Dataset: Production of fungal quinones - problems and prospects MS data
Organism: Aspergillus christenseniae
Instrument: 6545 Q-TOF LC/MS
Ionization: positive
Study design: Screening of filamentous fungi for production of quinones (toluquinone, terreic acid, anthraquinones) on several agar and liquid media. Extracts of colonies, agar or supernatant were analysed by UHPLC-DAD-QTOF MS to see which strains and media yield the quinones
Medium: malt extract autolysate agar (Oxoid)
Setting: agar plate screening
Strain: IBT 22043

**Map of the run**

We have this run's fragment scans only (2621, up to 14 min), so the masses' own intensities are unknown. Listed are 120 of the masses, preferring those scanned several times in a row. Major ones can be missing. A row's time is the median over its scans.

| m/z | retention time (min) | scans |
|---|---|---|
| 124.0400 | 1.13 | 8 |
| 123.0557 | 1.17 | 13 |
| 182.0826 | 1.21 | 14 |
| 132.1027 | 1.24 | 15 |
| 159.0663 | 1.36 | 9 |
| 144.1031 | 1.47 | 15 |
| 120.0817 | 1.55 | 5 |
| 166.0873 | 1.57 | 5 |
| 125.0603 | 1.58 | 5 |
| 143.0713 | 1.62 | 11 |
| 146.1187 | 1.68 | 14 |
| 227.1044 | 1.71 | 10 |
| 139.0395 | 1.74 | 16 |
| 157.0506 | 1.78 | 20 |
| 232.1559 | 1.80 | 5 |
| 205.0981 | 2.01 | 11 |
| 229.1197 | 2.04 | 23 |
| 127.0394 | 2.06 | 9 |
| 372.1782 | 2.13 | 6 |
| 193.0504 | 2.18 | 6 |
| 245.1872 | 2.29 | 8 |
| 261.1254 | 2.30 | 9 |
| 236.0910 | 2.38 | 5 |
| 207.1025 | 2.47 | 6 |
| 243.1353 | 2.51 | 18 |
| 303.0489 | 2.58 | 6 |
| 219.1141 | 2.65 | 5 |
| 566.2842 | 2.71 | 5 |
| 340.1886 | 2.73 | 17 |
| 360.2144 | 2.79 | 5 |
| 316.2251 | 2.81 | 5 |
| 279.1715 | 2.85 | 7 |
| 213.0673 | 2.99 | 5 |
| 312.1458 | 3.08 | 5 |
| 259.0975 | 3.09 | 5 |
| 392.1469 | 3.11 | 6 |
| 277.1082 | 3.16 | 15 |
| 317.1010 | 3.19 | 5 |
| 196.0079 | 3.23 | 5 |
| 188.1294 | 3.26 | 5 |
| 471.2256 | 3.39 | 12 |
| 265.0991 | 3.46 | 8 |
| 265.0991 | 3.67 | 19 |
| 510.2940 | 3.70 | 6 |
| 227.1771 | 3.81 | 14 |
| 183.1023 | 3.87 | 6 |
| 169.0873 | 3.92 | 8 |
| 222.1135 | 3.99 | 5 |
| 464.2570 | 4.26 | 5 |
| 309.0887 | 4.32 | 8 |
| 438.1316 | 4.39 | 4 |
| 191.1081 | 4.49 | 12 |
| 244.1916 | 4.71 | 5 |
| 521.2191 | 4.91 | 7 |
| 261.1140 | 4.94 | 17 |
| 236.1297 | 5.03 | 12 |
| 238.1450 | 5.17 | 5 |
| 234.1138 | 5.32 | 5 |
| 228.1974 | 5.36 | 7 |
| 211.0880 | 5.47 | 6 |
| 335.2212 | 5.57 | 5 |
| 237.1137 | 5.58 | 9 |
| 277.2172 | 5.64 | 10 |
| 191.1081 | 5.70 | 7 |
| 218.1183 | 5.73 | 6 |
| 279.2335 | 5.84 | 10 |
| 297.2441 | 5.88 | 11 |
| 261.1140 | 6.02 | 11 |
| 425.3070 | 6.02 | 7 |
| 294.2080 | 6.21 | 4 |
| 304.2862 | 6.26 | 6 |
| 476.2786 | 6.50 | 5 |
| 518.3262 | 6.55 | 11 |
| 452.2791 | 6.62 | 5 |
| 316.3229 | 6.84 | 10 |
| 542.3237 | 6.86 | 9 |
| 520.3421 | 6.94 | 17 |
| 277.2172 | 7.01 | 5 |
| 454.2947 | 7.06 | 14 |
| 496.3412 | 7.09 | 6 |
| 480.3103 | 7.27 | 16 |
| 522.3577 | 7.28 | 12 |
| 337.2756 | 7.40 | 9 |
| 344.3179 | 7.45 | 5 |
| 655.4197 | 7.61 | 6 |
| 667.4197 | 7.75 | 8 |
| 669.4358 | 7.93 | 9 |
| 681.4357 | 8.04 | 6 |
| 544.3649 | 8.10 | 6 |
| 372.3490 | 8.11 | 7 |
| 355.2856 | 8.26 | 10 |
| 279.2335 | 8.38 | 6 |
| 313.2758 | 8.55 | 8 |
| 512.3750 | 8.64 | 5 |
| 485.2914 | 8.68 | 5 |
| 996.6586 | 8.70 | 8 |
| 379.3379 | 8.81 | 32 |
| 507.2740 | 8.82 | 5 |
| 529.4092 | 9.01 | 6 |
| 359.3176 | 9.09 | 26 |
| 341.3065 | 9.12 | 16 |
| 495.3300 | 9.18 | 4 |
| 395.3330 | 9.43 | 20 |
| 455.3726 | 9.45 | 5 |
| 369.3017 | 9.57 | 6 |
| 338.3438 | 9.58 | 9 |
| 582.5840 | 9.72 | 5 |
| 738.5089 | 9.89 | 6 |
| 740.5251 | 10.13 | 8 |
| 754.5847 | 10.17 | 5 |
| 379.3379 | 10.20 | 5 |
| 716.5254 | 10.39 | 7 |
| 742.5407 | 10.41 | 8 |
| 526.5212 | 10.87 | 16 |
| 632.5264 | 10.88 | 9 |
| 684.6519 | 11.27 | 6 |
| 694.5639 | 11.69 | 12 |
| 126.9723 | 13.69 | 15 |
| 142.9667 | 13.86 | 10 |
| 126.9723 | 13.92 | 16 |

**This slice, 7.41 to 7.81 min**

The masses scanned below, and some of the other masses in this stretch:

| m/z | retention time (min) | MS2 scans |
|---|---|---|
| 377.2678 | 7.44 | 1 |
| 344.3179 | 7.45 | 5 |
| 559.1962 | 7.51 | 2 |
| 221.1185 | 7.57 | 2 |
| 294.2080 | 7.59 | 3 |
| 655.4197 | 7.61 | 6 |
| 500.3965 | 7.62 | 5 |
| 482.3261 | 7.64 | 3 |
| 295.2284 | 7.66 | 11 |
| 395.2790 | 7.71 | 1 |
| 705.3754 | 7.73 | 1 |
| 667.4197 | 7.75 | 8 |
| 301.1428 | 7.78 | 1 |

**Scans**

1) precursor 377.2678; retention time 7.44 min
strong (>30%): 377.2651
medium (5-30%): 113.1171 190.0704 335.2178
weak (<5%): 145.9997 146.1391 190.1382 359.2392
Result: Precursor loses C3H6 to 335.2178. Low-mass fragments fit 146.1391 C5H16N5+.

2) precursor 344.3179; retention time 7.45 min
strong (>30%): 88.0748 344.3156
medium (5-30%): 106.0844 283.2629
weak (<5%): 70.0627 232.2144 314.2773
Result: Tentatively N,N-bis(2-hydroxyethyl)hexadecanamide, CCCCCCCCCCCCCCCC(=O)N(CCO)CCO or a related isomer (C20H41NO3, [M+H]+). Confidence 0.55. Class: Fatty Acyls. This scan alone may not settle the call.
Peak assignments: 88.0748 C4H10NO+; 344.3156 C20H42NO3+ (precursor)

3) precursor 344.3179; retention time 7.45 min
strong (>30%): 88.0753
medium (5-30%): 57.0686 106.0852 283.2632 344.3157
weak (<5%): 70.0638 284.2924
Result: Tentatively N,N-bis(2-hydroxyethyl)hexadecanamide, CCCCCCCCCCCCCCCC(=O)N(CCO)CCO or a related isomer (C20H41NO3, [M+H]+). Confidence 0.65. Class: Fatty Acyls.
Peak assignments: 57.0686 C4H9+; 70.0638 C4H8N+; 88.0753 C4H10NO+; 106.0852 C4H12NO2+; 344.3157 C20H42NO3+ (precursor)

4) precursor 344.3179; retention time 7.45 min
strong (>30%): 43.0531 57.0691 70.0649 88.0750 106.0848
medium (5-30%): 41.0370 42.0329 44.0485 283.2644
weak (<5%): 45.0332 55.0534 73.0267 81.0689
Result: Tentatively N,N-bis(2-hydroxyethyl)hexadecanamide, CCCCCCCCCCCCCCCC(=O)N(CCO)CCO or a related isomer (C20H41NO3, [M+H]+). Confidence 0.61. Class: Fatty Acyls.
Peak assignments: 42.0329 C2H4N+; 43.0531 C3H7+; 44.0485 C2H6N+; 55.0534 C4H7+; 57.0691 C4H9+; 70.0649 C4H8N+; 81.0689 C6H9+; 88.0750 C4H10NO+; 106.0848 C4H12NO2+

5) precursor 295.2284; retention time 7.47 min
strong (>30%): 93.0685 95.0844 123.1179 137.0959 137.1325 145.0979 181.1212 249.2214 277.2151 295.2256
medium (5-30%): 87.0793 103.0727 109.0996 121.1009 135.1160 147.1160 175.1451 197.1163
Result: Ion formula C18H31O3+; adduct and structure open. Confidence 1.00.
Peak assignments: 87.0793 C5H11O+; 93.0685 C7H9+; 95.0844 C7H11+; 109.0996 C8H13+; 121.1009 C9H13+; 135.1160 C10H15+; 137.0959 C9H13O+; 137.1325 C10H17+; 147.1160 C11H15+; 181.1212 C11H17O2+; 197.1163 C11H17O3+ (loss of C7H14); 277.2151 C18H29O2+ (loss of H2O); 295.2256 C18H31O3+ (precursor)

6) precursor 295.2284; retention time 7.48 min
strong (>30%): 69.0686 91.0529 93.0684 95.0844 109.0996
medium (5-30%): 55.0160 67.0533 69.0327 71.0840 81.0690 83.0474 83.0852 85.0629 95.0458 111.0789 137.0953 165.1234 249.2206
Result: Ion C18H31O3+, likely [M+H]+ of C18H30O3; structure open. Confidence 0.85.
Peak assignments: 67.0533 C5H7+; 69.0327 C4H5O+; 69.0686 C5H9+; 71.0840 C5H11+; 81.0690 C6H9+; 83.0852 C6H11+; 91.0529 C7H7+; 93.0684 C7H9+; 95.0844 C7H11+; 109.0996 C8H13+; 111.0789 C7H11O+; 137.0953 C9H13O+; 249.2206 C17H29O+ (loss of CH2O2)

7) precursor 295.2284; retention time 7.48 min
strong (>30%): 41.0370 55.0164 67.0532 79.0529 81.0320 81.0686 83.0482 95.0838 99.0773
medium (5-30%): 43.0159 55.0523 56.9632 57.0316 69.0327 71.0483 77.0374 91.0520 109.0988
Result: Ion formula C18H31O3+; adduct and structure open. Confidence 0.98. Class: Fatty Acyls.
Peak assignments: 67.0532 C5H7+; 69.0327 C4H5O+; 71.0483 C4H7O+; 77.0374 C6H5+; 79.0529 C6H7+; 81.0320 C5H5O+; 81.0686 C6H9+; 83.0482 C5H7O+; 95.0838 C7H11+

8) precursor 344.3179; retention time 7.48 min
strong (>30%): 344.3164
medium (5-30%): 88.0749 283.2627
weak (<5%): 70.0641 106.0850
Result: Candidate ion formulas, none certain: C20H42NO3+, score 0.90. If right, neutral C20H41NO3, [M+H]+. Under C20H42NO3+: fragments: 283.2627 C18H35O2+, 106.0850 C4H12NO2+, 88.0749 C4H10NO+.

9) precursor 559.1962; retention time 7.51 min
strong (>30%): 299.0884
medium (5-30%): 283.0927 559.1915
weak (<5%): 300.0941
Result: Candidate ion formulas, none certain: C30H32NaO9+, score 0.21.

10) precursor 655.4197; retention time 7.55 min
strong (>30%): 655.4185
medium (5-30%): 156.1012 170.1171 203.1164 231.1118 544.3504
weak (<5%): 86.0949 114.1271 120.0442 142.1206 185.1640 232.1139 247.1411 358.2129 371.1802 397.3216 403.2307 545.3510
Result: Low-mass fragments fit 170.1171 C9H16NO2+, 156.1012 C8H14NO2+, 114.1271 C7H16N+, 86.0949 C5H12N+.

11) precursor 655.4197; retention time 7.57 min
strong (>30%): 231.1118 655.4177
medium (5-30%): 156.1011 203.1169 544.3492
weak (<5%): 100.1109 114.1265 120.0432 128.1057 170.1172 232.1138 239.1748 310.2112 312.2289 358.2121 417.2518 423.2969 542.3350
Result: Low-mass fragments fit 170.1172 C9H16NO2+, 156.1011 C8H14NO2+, 114.1265 C7H16N+, 100.1109 C6H14N+.

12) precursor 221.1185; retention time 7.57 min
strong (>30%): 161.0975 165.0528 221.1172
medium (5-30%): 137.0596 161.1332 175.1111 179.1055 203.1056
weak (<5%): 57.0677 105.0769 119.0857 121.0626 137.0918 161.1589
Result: Ion C13H17O3+, likely [M+H]+ of C13H16O3; structure open. Confidence 0.80.
Peak assignments: 137.0596 C8H9O2+ (loss of C5H8O); 165.0528 C9H9O3+ (loss of C4H8); 175.1111 C12H15O+ (loss of CH2O2); 179.1055 C11H15O2+ (loss of C2H2O); 203.1056 C13H15O2+ (loss of H2O); 221.1172 C13H17O3+ (precursor)
Structure candidates for C13H16O3 [M+H]+, most likely first: 0.29 CC(=O)C=CC12OC1(C)C=CC(=O)C2(C)C; 0.05 7-tert-butyl-1-oxaspiro[4.5]deca-6,9-diene-2,8-dione, CC(C)(C)C1=CC2(C=CC1=O)CCC(=O)O2; 0.66 something else

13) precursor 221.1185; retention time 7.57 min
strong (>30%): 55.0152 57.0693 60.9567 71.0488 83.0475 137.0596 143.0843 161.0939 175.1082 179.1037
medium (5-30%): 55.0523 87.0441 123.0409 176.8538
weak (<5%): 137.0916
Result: Ion formula probably C13H17O3+. Confidence 0.89.
Peak assignments: 57.0693 C4H9+; 71.0488 C4H7O+; 83.0475 C5H7O+; 87.0441 C4H7O2+; 137.0596 C8H9O2+ (loss of C5H8O); 143.0843 C11H11+ (loss of C2H6O3); 161.0939 C11H13O+ (loss of C2H4O2)
Structure candidates for C13H16O3 [M+H]+, most likely first: 0.10 (4-acetylphenyl) 2,2-dimethylpropanoate, CC(=O)c1ccc(OC(=O)C(C)(C)C)cc1; 0.90 something else

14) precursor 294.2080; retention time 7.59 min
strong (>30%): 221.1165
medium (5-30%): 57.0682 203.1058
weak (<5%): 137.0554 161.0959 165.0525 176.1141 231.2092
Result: Ion formula C17H28NO3+; adduct and structure open. Another ion of the same compound would help confirm this. Confidence 0.95.
Peak assignments: 221.1165 C13H17O3+ (loss of C4H11N)

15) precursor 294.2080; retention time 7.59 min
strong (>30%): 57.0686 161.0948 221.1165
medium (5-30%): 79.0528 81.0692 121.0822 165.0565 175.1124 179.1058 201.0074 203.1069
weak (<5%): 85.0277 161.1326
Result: Ion formula C17H28NO3+; adduct and structure open. Confidence 1.00.
Peak assignments: 57.0686 C4H9+; 79.0528 C6H7+; 81.0692 C6H9+; 85.0277 C4H5O2+; 161.0948 C11H13O+; 179.1058 C11H15O2+; 221.1165 C13H17O3+ (loss of C4H11N)

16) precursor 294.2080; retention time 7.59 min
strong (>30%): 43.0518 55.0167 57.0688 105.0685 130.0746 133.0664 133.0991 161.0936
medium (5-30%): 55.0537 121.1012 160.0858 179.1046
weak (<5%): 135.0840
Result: Ion formula C17H28NO3+; adduct and structure open. Another ion of the same compound would help confirm this. Much of the strong signal is not assigned to this ion.

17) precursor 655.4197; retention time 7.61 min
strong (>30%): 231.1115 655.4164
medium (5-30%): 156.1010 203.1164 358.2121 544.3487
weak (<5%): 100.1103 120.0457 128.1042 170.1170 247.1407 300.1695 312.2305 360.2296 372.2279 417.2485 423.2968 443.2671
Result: Tentatively CCC(C)C1NC(=O)C(CC(C)C)NC(=O)C(C)NC(=O)C(CC(C)C)N(C)C(=O)C2CCCCN2C(=O)c2ccccc2NC1=O or a related isomer (C35H54N6O6, [M+H]+). Confidence 0.60. Class: Carboxylic acids and derivatives.
Peak assignments: 156.1010 C8H14NO2+; 170.1170 C9H16NO2+; 203.1164 C12H15N2O+; 231.1115 C13H15N2O2+; 300.1695 C17H22N3O2+; 312.2305 C21H30NO+; 423.2968 C27H39N2O2+; 655.4164 C35H55N6O6+ (precursor)

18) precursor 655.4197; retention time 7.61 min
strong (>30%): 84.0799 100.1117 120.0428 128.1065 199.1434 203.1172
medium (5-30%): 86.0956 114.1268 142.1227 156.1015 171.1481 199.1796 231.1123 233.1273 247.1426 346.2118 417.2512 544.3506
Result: Tentatively CCC(C)C1NC(=O)C(CC(C)C)NC(=O)C(C)NC(=O)C(CC(C)C)N(C)C(=O)C2CCCCN2C(=O)c2ccccc2NC1=O or a related isomer (C35H54N6O6, [M+H]+). Confidence 0.52. Class: Carboxylic acids and derivatives.
Peak assignments: 84.0799 C5H10N+; 86.0956 C5H12N+; 100.1117 C6H14N+; 114.1268 C7H16N+; 120.0428 C7H6NO+; 128.1065 C7H14NO+; 156.1015 C8H14NO2+; 171.1481 C9H19N2O+; 199.1434 C10H19N2O2+; 199.1796 C11H23N2O+; 203.1172 C12H15N2O+; 231.1123 C13H15N2O2+; 233.1273 C13H17N2O2+; 247.1426 C14H19N2O2+; 417.2512 C27H33N2O2+; 544.3506 C34H46N3O3+
Structure candidates for C35H54N6O6 [M+H]+, most likely first: 0.41 CCC(C)C1NC(=O)C(CC(C)C)NC(=O)C(C)NC(=O)C(CC(C)C)N(C)C(=O)C2CCCCN2C(=O)c2ccccc2NC1=O; 0.59 something else

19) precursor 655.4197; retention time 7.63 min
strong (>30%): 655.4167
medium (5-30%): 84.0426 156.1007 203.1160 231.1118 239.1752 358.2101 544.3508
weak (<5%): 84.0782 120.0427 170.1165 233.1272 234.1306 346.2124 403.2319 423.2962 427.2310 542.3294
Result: Tentatively CCC(C)C1NC(=O)C(CC(C)C)NC(=O)C(C)NC(=O)C(CC(C)C)N(C)C(=O)C2CCCCN2C(=O)c2ccccc2NC1=O or a related isomer (C35H54N6O6, [M+H]+). Confidence 0.59. Class: Carboxylic acids and derivatives.
Peak assignments: 120.0427 C7H6NO+; 156.1007 C8H14NO2+; 170.1165 C9H16NO2+; 203.1160 C12H15N2O+; 231.1118 C13H15N2O2+; 233.1272 C13H17N2O2+; 358.2101 C20H28N3O3+; 403.2319 C21H31N4O4+; 427.2310 C23H31N4O4+; 542.3294 C29H44N5O5+; 544.3508 C34H46N3O3+; 655.4167 C35H55N6O6+ (precursor)

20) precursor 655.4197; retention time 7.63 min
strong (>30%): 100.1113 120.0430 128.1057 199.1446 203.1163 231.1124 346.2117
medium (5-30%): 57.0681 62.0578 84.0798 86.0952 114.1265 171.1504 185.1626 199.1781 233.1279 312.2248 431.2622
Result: Tentatively CCC(C)C1NC(=O)C(CC(C)C)NC(=O)C(C)NC(=O)C(CC(C)C)N(C)C(=O)C2CCCCN2C(=O)c2ccccc2NC1=O or a related isomer (C35H54N6O6, [M+H]+). Confidence 0.52. Class: Carboxylic acids and derivatives.
Peak assignments: 84.0798 C5H10N+; 86.0952 C5H12N+; 100.1113 C6H14N+; 114.1265 C7H16N+; 120.0430 C7H6NO+; 128.1057 C7H14NO+; 185.1626 C10H21N2O+; 203.1163 C12H15N2O+; 231.1124 C13H15N2O2+; 233.1279 C13H17N2O2+; 312.2248 C16H30N3O3+; 431.2622 C23H35N4O4+
Structure candidates for C35H54N6O6 [M+H]+, most likely first: 0.41 CCC(C)C1NC(=O)C(CC(C)C)NC(=O)C(C)NC(=O)C(CC(C)C)N(C)C(=O)C2CCCCN2C(=O)c2ccccc2NC1=O; 0.59 something else

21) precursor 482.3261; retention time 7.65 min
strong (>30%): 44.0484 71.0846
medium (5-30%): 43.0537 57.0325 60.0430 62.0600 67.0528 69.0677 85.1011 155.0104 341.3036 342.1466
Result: Probably LPE 18:0, C23H48NO7P, as [M+H]+. Confidence 0.71.
Peak assignments: 43.0537 C3H7+; 44.0484 C2H6N+; 57.0325 C3H5O+; 60.0430 C2H6NO+; 62.0600 C2H8NO+; 67.0528 C5H7+; 71.0846 C5H11+; 85.1011 C6H13+; 341.3036 C21H41O3+

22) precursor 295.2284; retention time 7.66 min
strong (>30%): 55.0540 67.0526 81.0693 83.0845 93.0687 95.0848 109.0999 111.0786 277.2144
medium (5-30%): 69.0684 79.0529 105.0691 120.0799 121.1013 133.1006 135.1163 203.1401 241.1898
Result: Level 3: C18H30O3 | [M+H]+ | FA 18:3;O or isomer. Class: fatty acid.
Peak assignments: 55.0540 C4H7+; 69.0684 C5H9+; 79.0529 C6H7+; 81.0693 C6H9+; 83.0845 C6H11+; 93.0687 C7H9+; 95.0848 C7H11+; 105.0691 C8H9+; 109.0999 C8H13+; 121.1013 C9H13+; 133.1006 C10H13+; 135.1163 C10H15+; 277.2144 C18H29O2+ (loss of H2O)

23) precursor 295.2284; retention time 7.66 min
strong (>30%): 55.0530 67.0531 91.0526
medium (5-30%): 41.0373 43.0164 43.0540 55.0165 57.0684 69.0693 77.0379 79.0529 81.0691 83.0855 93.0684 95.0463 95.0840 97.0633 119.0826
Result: Ion C18H31O3+, likely [M+H]+ of C18H30O3; structure open. Confidence 0.71.
Peak assignments: 41.0373 C3H5+; 43.0540 C3H7+; 55.0165 C3H3O+; 55.0530 C4H7+; 67.0531 C5H7+; 69.0693 C5H9+; 77.0379 C6H5+; 79.0529 C6H7+; 81.0691 C6H9+; 83.0855 C6H11+; 91.0526 C7H7+; 93.0684 C7H9+; 95.0840 C7H11+; 97.0633 C6H9O+

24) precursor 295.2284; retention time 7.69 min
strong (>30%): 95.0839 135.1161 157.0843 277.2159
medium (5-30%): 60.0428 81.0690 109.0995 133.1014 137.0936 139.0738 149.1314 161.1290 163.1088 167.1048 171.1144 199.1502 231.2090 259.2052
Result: Ion formula C18H31O3+; adduct and structure open. Confidence 1.00.
Peak assignments: 81.0690 C6H9+; 95.0839 C7H11+; 109.0995 C8H13+; 135.1161 C10H15+; 139.0738 C8H11O2+; 149.1314 C11H17+; 157.0843 C8H13O3+; 167.1048 C10H15O2+; 231.2090 C17H27+ (loss of CH2O2 + H2O); 259.2052 C18H27O+ (loss of 2 H2O); 277.2159 C18H29O2+ (loss of H2O)

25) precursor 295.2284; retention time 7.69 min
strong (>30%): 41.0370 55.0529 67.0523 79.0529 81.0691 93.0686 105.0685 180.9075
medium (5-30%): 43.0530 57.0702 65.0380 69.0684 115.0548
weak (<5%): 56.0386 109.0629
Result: Ion formula C18H31O3+; adduct and structure open. Confidence 1.00.
Peak assignments: 43.0530 C3H7+; 55.0529 C4H7+; 57.0702 C4H9+; 65.0380 C5H5+; 79.0529 C6H7+; 81.0691 C6H9+; 93.0686 C7H9+; 105.0685 C8H9+

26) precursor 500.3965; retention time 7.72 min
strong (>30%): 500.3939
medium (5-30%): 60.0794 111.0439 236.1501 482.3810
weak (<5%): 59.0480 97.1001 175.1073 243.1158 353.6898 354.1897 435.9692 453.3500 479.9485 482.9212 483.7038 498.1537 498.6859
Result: Ion formula probably C28H54NO6+. Confidence 0.75.
Peak assignments: 59.0480 C3H7O+; 60.0794 C3H10N+; 97.1001 C7H13+; 111.0439 C6H7O2+; 482.3810 C28H52NO5+ (loss of H2O); 500.3939 C28H54NO6+ (precursor)

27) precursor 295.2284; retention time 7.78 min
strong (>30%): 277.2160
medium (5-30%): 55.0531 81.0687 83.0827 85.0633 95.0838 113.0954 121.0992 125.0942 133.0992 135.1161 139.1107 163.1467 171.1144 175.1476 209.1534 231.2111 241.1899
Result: Ion formula C18H31O3+; adduct and structure open.

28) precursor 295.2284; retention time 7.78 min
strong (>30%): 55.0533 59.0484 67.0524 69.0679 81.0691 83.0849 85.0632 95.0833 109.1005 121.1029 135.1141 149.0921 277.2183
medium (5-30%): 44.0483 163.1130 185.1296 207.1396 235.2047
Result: Ion formula C18H31O3+; adduct and structure open.

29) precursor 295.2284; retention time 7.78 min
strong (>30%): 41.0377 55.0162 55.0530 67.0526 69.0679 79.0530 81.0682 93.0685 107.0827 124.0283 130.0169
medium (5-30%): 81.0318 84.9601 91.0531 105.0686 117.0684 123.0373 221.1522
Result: Ion formula C18H31O3+; adduct and structure open. This scan alone may not settle the call. Much of the strong signal is not assigned to this ion.

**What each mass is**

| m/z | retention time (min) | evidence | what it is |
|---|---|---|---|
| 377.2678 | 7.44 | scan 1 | no label |
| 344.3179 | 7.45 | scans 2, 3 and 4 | tentatively N,N-bis(2-hydroxyethyl)hexadecanamide or an isomer, C20H41NO3 [M+H]+, usually a lab contaminant |
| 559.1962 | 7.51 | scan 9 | no label |
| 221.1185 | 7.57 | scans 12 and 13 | probably C13H16O3 [M+H]+ |
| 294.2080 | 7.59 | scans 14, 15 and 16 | probably C17H28NO3+ |
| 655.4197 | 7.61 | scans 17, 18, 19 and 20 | tentatively CCC(C)C1NC(=O)C(CC(C)C)NC(=O)C(C)NC(=O)C(CC(C)C)N(C)C(=O)C2CCCCN2C(=O)c2ccccc2NC1=O or an isomer, C35H54N6O6 [M+H]+ |
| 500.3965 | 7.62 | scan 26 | tentatively C28H54NO6+ |
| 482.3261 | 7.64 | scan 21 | likely LPE 18:0, C23H48NO7P [M+H]+ |
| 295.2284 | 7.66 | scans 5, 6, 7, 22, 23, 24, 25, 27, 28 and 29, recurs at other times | tentatively FA 18:3;O or an isomer, C18H30O3 [M+H]+ (perhaps background, or a peak's tail) |
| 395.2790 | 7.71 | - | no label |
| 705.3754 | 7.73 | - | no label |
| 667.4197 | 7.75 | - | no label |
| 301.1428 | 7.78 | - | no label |